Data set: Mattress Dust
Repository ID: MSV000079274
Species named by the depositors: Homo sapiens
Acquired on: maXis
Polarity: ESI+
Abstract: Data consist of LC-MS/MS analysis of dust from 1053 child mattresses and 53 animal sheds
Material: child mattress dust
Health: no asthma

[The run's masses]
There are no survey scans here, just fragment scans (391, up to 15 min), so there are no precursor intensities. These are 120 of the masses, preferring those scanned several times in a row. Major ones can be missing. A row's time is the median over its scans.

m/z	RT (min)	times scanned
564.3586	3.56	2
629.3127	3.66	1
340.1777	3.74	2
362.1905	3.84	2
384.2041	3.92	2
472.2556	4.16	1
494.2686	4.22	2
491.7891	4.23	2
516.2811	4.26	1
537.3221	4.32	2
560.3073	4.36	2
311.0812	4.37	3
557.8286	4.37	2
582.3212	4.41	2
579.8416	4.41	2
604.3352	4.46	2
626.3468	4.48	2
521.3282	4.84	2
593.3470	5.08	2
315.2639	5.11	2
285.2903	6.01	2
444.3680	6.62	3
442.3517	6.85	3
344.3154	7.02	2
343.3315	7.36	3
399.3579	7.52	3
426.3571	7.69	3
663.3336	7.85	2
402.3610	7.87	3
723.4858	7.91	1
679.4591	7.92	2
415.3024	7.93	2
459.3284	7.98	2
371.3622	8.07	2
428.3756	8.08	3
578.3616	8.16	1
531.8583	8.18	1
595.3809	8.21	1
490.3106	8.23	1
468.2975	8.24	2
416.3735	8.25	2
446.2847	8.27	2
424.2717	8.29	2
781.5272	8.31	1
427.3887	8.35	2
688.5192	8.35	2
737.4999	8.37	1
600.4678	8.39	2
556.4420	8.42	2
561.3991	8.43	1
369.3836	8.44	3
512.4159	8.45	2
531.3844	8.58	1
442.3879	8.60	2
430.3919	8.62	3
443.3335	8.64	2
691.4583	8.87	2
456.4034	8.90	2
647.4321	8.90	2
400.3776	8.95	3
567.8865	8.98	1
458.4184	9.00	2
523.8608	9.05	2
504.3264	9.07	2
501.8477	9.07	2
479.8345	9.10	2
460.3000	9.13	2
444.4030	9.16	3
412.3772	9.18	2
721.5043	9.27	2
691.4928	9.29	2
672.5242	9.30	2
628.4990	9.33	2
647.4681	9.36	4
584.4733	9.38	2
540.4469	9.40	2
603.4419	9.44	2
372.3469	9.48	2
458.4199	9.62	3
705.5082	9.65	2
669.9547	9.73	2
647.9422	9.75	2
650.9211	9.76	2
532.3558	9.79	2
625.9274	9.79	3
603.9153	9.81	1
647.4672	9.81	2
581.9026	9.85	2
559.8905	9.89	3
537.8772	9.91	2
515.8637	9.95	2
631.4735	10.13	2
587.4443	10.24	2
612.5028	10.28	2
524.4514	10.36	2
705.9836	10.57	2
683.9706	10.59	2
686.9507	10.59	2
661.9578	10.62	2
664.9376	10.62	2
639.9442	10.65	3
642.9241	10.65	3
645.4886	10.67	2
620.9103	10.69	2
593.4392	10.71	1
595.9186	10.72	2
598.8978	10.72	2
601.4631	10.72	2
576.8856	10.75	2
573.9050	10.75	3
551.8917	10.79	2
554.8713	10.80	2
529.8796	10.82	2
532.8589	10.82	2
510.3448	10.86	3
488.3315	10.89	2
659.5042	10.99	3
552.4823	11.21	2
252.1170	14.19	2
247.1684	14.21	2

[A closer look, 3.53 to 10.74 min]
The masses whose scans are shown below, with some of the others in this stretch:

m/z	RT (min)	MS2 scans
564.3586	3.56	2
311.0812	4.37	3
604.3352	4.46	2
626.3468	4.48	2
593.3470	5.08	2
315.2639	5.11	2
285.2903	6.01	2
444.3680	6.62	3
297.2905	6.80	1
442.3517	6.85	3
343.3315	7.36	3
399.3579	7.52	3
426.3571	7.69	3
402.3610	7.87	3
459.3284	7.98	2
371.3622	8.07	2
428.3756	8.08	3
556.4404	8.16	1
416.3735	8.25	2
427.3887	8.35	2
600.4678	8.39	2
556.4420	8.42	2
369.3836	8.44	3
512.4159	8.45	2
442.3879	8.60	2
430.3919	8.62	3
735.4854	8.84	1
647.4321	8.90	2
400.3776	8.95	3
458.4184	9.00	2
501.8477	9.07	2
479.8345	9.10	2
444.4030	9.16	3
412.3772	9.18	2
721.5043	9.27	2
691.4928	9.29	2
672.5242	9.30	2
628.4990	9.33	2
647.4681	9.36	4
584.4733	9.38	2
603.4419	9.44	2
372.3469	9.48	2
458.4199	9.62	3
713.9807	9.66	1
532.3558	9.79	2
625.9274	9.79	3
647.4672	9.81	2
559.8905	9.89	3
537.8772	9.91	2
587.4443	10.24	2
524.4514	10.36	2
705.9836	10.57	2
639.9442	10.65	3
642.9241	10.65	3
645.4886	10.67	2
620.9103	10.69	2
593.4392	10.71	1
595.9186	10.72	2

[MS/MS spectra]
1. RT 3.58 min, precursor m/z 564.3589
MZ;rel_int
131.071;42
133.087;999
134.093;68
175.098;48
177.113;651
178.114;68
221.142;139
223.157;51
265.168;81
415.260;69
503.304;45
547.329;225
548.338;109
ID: Likely dodecaethylene glycol, OCCOCCOCCOCCOCCOCCOCCOCCOCCOCCOCCOCCO (C24H50O13, [M+NH4]+). (p = 0.89). Class: Organooxygen compounds.
Peaks:
- m/z 131.071 C6H11O3+
- m/z 175.098 C8H15O4+
- m/z 503.304 C22H47O12+ (loss of C2H7NO)
- m/z 547.329 C24H51O13+ (loss of NH3)
Chance of each structure for C24H50O13 [M+NH4]+:
- dodecaethylene glycol, OCCOCCOCCOCCOCCOCCOCCOCCOCCOCCOCCOCCO, p=0.89
- not listed, p=0.11

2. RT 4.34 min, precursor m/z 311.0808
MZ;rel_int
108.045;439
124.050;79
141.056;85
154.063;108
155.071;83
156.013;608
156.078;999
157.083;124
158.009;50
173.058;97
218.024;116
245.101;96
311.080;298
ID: Likely Sulfadimethoxine, COc1cc(NS(=O)(=O)c2ccc(N)cc2)nc(OC)n1 (C12H14N4O4S, [M+H]+). (p = 0.78). Class: Benzene and substituted derivatives.
Peaks:
- m/z 108.045 C6H6NO+
- m/z 124.050 C5H6N3O+ (loss of C7H9NO3S)
- m/z 141.056 C7H9O3+ (loss of C5H6N4OS)
- m/z 155.071 C8H11O3+ (loss of C4H4N4OS)
- m/z 156.013 C6H6NO2S+ (loss of C6H9N3O2)
- m/z 218.024 C6H8N3O4S+ (loss of C6H7N)
- m/z 245.101 C12H13N4O2+ (loss of H2O2S)
- m/z 311.080 C12H15N4O4S+ precursor
Chance of each structure for C12H14N4O4S [M+H]+:
- Sulfadimethoxine, COc1cc(NS(=O)(=O)c2ccc(N)cc2)nc(OC)n1, p=0.78
- sulphamoprine, COc1cc(OC)nc(NS(=O)(=O)c2ccc(N)cc2)n1, p=0.09
- Sulfadoxine, COc1ncnc(NS(=O)(=O)c2ccc(N)cc2)c1OC, p=0.05
- not listed, p=0.08

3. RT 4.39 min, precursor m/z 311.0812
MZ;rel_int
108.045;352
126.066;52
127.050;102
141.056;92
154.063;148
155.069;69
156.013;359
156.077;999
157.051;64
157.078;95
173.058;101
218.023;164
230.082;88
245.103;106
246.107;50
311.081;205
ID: Likely Sulfadimethoxine, COc1cc(NS(=O)(=O)c2ccc(N)cc2)nc(OC)n1 (C12H14N4O4S, [M+H]+). (p = 0.77). Class: Benzene and substituted derivatives.
Peaks:
- m/z 108.045 C6H6NO+
- m/z 126.066 C5H8N3O+ (loss of C7H7NO3S)
- m/z 127.050 C5H7N2O2+ (loss of C7H8N2O2S)
- m/z 141.056 C7H9O3+ (loss of C5H6N4OS)
- m/z 155.069 C8H11O3+ (loss of C4H4N4OS)
- m/z 156.013 C6H6NO2S+ (loss of C6H9N3O2)
- m/z 156.077 C6H10N3O2+ (loss of C6H5NO2S)
- m/z 218.023 C6H8N3O4S+ (loss of C6H7N)
- m/z 245.103 C12H13N4O2+ (loss of H2O2S)
- m/z 311.081 C12H15N4O4S+ precursor
Chance of each structure for C12H14N4O4S [M+H]+:
- Sulfadimethoxine, COc1cc(NS(=O)(=O)c2ccc(N)cc2)nc(OC)n1, p=0.77
- sulphamoprine, COc1cc(OC)nc(NS(=O)(=O)c2ccc(N)cc2)n1, p=0.09
- Sulfadoxine, COc1ncnc(NS(=O)(=O)c2ccc(N)cc2)c1OC, p=0.05
- not listed, p=0.09

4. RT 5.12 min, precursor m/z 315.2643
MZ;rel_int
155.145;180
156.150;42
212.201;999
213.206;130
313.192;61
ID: [M+H]+ of C17H34N2O3; best candidate, uncertain: 2-[3-(decanoylamino)propyl-dimethylazaniumyl]acetate, CCCCCCCCCC(=O)NCCC[N+](C)(C)CC(=O)[O-]. (p = 0.54).
Peaks:
- m/z 212.201 C13H26NO+ (loss of C4H9NO2)
Chance of each structure for C17H34N2O3 [M+H]+:
- 2-[3-(decanoylamino)propyl-dimethylazaniumyl]acetate, CCCCCCCCCC(=O)NCCC[N+](C)(C)CC(=O)[O-], p=0.54
- not listed, p=0.46

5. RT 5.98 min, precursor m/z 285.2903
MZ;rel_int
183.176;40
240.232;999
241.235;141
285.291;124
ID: Likely N-[3-(Dimethylamino)propyl]dodecanamide, CCCCCCCCCCCC(=O)NCCCN(C)C or a close isomer (C17H36N2O, [M+H]+). (p = 0.90). Class: Fatty Acyls.
Peaks:
- m/z 240.232 C15H30NO+ (loss of C2H7N)
- m/z 285.291 C17H37N2O+ precursor

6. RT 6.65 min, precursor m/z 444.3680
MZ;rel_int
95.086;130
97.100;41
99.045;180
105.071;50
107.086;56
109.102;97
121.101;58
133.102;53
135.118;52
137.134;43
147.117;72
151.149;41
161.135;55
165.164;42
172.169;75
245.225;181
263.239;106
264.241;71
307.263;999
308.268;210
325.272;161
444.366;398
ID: By mass alone: 135.118 C10H15+, 109.102 C8H13+, 107.086 C8H11+, 95.086 C7H11+. No confident formula. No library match.

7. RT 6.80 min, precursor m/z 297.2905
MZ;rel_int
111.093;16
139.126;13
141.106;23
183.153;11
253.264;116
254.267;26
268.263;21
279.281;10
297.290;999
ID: C18H37N2O+; most likely C18H36N2O as [M+H]+. No structure assigned. (p = 0.81).
Peaks:
- m/z 111.093 C6H11N2+ (loss of C12H26O)
- m/z 253.264 C16H33N2+ (loss of C2H4O)
- m/z 268.263 C17H34NO+ (loss of CH3N)
- m/z 279.281 C18H35N2+ (loss of H2O)
- m/z 297.290 C18H37N2O+ precursor
Chance of each structure for C18H36N2O [M+H]+:
- 2-(2-tridecyl-4,5-dihydroimidazol-1-yl)ethanol, CCCCCCCCCCCCCC1=NCCN1CCO, p=0.42
- 1-(2-tridecyl-4,5-dihydroimidazol-1-yl)ethanol, CCCCCCCCCCCCCC1=NCCN1C(C)O, p=0.04
- not listed, p=0.54

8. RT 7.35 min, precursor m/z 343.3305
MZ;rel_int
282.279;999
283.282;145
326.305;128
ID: C20H43N2O2+; most likely C20H42N2O2 as [M+H]+. No structure assigned. (p = 0.99).
Peaks:
- m/z 282.279 C18H36NO+ (loss of C2H7NO)
- m/z 326.305 C20H40NO2+ (loss of NH3)

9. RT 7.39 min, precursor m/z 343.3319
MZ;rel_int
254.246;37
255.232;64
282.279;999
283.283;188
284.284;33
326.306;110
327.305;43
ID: C20H43N2O2+; most likely C20H42N2O2 as [M+H]+. No structure assigned. (p = 0.99).
Peaks:
- m/z 255.232 C16H31O2+ (loss of C4H12N2)
- m/z 282.279 C18H36NO+ (loss of C2H7NO)
- m/z 326.306 C20H40NO2+ (loss of NH3)

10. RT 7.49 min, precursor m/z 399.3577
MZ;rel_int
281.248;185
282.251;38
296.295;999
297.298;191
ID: Likely pendecamaine, CCCCCCCCCCCCCCCC(=O)NCCC[N+](C)(C)CC(=O)[O-] or a close isomer (C23H46N2O3, [M+H]+). (p = 0.80). Class: Carboxylic acids and derivatives.
Peaks:
- m/z 281.248 C18H33O2+ (loss of C5H14N2O)
- m/z 296.295 C19H38NO+ (loss of C4H9NO2)

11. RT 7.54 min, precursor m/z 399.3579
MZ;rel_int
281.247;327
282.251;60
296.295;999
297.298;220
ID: Likely pendecamaine, CCCCCCCCCCCCCCCC(=O)NCCC[N+](C)(C)CC(=O)[O-] or a close isomer (C23H46N2O3, [M+H]+). (p = 0.79). Class: Carboxylic acids and derivatives.
Peaks:
- m/z 281.247 C18H33O2+ (loss of C5H14N2O)
- m/z 296.295 C19H38NO+ (loss of C4H9NO2)

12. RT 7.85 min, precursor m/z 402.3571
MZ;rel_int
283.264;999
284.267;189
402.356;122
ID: Likely 2-hexadecanoyloxyethyl-bis(2-hydroxyethyl)-methylazanium, CCCCCCCCCCCCCCCC(=O)OCC[N+](C)(CCO)CCO or a close isomer (C23H48NO4, [M]+). (p = 0.70).
Peaks:
- m/z 283.264 C18H35O2+ (loss of C5H13NO2)
- m/z 402.356 C23H48NO4+ precursor

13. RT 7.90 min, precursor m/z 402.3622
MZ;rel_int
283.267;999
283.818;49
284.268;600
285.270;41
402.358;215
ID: Composition C23H48NO4+; not identified further. A better scan would help confirm this. Much of the strong signal is not assigned to this ion.

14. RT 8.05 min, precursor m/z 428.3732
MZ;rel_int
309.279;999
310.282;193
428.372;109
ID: Tentatively CCCCCCCCC=CCCCCCCCC(=O)OCC[N+](C)(CCO)CCO or a related isomer (C25H50NO4, [M]+). (p = 0.59).
Peaks:
- m/z 309.279 C20H37O2+ (loss of C5H13NO2)
- m/z 428.372 C25H50NO4+ precursor

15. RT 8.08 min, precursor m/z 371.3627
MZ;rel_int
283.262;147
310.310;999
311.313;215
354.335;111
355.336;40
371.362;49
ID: C22H47N2O2+; most likely C22H46N2O2 as [M+H]+. No structure assigned. (p = 0.99).
Peaks:
- m/z 283.262 C18H35O2+ (loss of C4H12N2)
- m/z 310.310 C20H40NO+ (loss of C2H7NO)
- m/z 354.335 C22H44NO2+ (loss of NH3)
- m/z 371.362 C22H47N2O2+ precursor

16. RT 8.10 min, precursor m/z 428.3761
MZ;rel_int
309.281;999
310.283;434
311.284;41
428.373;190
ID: Tentatively CCCCCCCCC=CCCCCCCCC(=O)OCC[N+](C)(CCO)CCO or a related isomer (C25H50NO4, [M]+). (p = 0.59).
Peaks:
- m/z 309.281 C20H37O2+ (loss of C5H13NO2)
- m/z 428.373 C25H50NO4+ precursor

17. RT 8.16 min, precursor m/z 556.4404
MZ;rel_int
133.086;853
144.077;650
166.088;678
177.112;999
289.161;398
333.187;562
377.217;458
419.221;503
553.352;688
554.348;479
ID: Tentatively Octaethylene glycol monododecyl ether, CCCCCCCCCCCCOCCOCCOCCOCCOCCOCCOCCOCCO or a related isomer (C28H58O9, [M+NH4]+).

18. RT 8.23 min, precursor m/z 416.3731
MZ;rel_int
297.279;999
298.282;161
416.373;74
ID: Ion formula probably C24H50NO4+. (p = 0.75).
Peaks:
- m/z 297.279 C19H37O2+ (loss of C5H13NO2)
- m/z 416.373 C24H50NO4+ precursor
Chance of each structure for C24H50NO4 [M]+:
- CCCCCCCCCCCCCCCCC(=O)OCC[N+](C)(CCO)CCO (in silico), p=0.11
- not listed, p=0.89

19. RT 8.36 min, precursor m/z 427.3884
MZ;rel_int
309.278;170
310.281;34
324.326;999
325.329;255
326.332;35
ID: Tentatively carboxymethyl-dimethyl-[3-(octadecanoylamino)propyl]azanium, CCCCCCCCCCCCCCCCCC(=O)NCCC[N+](C)(C)CC(=O)[O-] or a related isomer (C25H50N2O3, [M+H]+). (p = 0.68).
Peaks:
- m/z 309.278 C20H37O2+ (loss of C5H14N2O)
- m/z 324.326 C21H42NO+ (loss of C4H9NO2)

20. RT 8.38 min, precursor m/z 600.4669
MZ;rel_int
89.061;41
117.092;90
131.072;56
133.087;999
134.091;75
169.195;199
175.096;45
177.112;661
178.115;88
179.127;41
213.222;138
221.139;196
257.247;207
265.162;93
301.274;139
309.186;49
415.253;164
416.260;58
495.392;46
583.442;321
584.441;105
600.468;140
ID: Tentatively Polidocanol, CCCCCCCCCCCCOCCOCCOCCOCCOCCOCCOCCOCCOCCO or a related isomer (C30H62O10, [M+NH4]+). (p = 0.58). Class: Organooxygen compounds.
Peaks:
- m/z 89.061 C4H9O2+
- m/z 117.092 C6H13O2+
- m/z 131.072 C6H11O3+
- m/z 169.195 C12H25+
- m/z 175.096 C8H15O4+
- m/z 179.127 C8H19O4+
- m/z 213.222 C14H29O+
- m/z 221.139 C10H21O5+
- m/z 257.247 C16H33O2+
- m/z 301.274 C18H37O3+
- m/z 415.253 C18H39O10+ (loss of C12H27N)
- m/z 495.392 C26H55O8+ (loss of C4H11NO2)
- m/z 583.442 C30H63O10+ (loss of NH3)
- m/z 584.441 C29H62NO10+ (loss of CH4)
- m/z 600.468 C30H66NO10+ precursor

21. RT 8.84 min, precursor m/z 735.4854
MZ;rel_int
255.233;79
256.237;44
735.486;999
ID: Tentatively CCCCCCCCCCCCCC(=O)OCCOCCOCCOCCOCCOCCOCCOCCOCCOCCOCCO or a related isomer (C36H72O13, [M+Na]+). This ion alone may not settle the call. (p = 0.61).
Peaks:
- m/z 255.233 C16H31O2+
- m/z 735.486 C36H72NaO13+ precursor

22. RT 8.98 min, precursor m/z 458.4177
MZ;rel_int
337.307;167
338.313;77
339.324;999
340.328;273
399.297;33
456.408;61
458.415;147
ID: Ranked ion formulas (unconfirmed): C27H56NO4+, score 0.25. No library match.

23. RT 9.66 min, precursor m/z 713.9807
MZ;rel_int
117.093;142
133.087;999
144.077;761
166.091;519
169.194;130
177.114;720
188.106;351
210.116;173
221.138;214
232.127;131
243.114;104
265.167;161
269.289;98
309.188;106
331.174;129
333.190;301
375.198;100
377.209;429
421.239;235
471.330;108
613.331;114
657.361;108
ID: By mass alone: 169.194 C12H25+, 117.093 C6H13O2+. No confident formula. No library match.

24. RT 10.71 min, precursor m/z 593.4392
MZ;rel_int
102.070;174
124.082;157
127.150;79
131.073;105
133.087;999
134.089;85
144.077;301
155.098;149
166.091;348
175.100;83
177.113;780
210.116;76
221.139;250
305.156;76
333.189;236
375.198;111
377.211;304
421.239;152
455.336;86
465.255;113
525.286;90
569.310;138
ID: By mass alone: 127.150 C9H19+. No confident formula. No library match.

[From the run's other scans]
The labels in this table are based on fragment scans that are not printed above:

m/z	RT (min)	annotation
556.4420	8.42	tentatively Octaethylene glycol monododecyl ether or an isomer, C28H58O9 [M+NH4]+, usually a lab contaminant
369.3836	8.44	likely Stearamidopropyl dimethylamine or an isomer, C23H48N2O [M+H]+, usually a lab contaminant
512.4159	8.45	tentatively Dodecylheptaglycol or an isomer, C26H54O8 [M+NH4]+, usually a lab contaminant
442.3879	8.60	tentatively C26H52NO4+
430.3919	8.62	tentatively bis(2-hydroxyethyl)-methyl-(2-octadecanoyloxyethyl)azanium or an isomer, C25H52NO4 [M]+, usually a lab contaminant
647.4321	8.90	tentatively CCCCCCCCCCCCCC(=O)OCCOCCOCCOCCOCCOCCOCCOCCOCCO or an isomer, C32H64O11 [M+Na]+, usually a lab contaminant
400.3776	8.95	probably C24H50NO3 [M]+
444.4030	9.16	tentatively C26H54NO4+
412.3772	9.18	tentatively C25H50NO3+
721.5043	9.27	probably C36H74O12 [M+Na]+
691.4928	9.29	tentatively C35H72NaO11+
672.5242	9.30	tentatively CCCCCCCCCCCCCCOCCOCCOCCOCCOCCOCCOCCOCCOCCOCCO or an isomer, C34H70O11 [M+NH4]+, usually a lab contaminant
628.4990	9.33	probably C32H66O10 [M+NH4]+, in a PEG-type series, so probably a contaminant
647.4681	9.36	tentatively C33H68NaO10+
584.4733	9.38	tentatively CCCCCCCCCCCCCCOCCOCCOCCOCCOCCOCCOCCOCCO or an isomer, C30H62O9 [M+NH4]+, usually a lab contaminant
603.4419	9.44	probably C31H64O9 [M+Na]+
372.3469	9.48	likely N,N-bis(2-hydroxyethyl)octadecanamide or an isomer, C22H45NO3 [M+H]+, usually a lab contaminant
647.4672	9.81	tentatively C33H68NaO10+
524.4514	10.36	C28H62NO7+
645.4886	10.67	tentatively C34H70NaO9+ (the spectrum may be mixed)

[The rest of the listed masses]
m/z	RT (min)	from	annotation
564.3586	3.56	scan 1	likely dodecaethylene glycol, C24H50O13 [M+NH4]+, usually a lab contaminant
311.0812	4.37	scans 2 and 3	likely Sulfadimethoxine, C12H14N4O4S [M+H]+, often an added standard
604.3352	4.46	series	probably a PEG-type polymer or detergent, in a series with steps of C2H4O
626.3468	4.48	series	probably a PEG-type polymer or detergent, in a series with steps of C2H4O
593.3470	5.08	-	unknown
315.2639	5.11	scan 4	tentatively 2-[3-(decanoylamino)propyl-dimethylazaniumyl]acetate, C17H34N2O3 [M+H]+, usually a lab contaminant
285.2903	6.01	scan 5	likely N-[3-(Dimethylamino)propyl]dodecanamide or an isomer, C17H36N2O [M+H]+, usually a lab contaminant
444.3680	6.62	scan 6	unknown
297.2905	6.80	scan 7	probably C18H36N2O [M+H]+
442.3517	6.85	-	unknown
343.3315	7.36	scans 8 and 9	probably C20H42N2O2 [M+H]+
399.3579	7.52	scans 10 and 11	likely pendecamaine or an isomer, C23H46N2O3 [M+H]+, usually a lab contaminant
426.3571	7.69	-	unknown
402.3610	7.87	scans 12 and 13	likely 2-hexadecanoyloxyethyl-bis(2-hydroxyethyl)-methylazanium or an isomer, C23H48NO4 [M]+, usually a lab contaminant
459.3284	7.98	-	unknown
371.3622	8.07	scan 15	probably C22H46N2O2 [M+H]+
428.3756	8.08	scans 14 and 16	tentatively CCCCCCCCC=CCCCCCCCC(=O)OCC[N+](C)(CCO)CCO or an isomer, C25H50NO4 [M]+, usually a lab contaminant
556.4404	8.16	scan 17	tentatively Octaethylene glycol monododecyl ether or an isomer, C28H58O9 [M+NH4]+, usually a lab contaminant
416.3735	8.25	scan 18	tentatively C24H50NO4+
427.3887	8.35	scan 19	tentatively carboxymethyl-dimethyl-[3-(octadecanoylamino)propyl]azanium or an isomer, C25H50N2O3 [M+H]+, usually a lab contaminant
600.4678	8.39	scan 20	tentatively Polidocanol or an isomer, C30H62O10 [M+NH4]+, usually a lab contaminant
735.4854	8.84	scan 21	tentatively CCCCCCCCCCCCCC(=O)OCCOCCOCCOCCOCCOCCOCCOCCOCCOCCOCCO or an isomer, C36H72O13 [M+Na]+, usually a lab contaminant
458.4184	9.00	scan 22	unknown
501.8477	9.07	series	probably a PEG-type polymer or detergent, in a series with steps of C2H4O
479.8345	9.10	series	probably a PEG-type polymer or detergent, in a series with steps of C2H4O
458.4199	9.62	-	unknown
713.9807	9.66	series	probably a PEG-type polymer or detergent, in a series with steps of C2H4O
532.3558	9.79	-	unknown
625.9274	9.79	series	probably a PEG-type polymer or detergent, in a series with steps of C2H4O
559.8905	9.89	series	probably a PEG-type polymer or detergent, in a series with steps of C2H4O
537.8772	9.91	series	probably a PEG-type polymer or detergent, in a series with steps of C2H4O
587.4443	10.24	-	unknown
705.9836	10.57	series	probably a PEG-type polymer or detergent, in a series with steps of C2H4O
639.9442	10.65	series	probably a PEG-type polymer or detergent, in a series with steps of C2H4O
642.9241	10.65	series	probably a PEG-type polymer or detergent, in a series with steps of C2H4O
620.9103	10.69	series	probably a PEG-type polymer or detergent, in a series with steps of C2H4O
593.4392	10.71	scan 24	unknown
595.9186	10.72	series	probably a PEG-type polymer or detergent, in a series with steps of C2H4O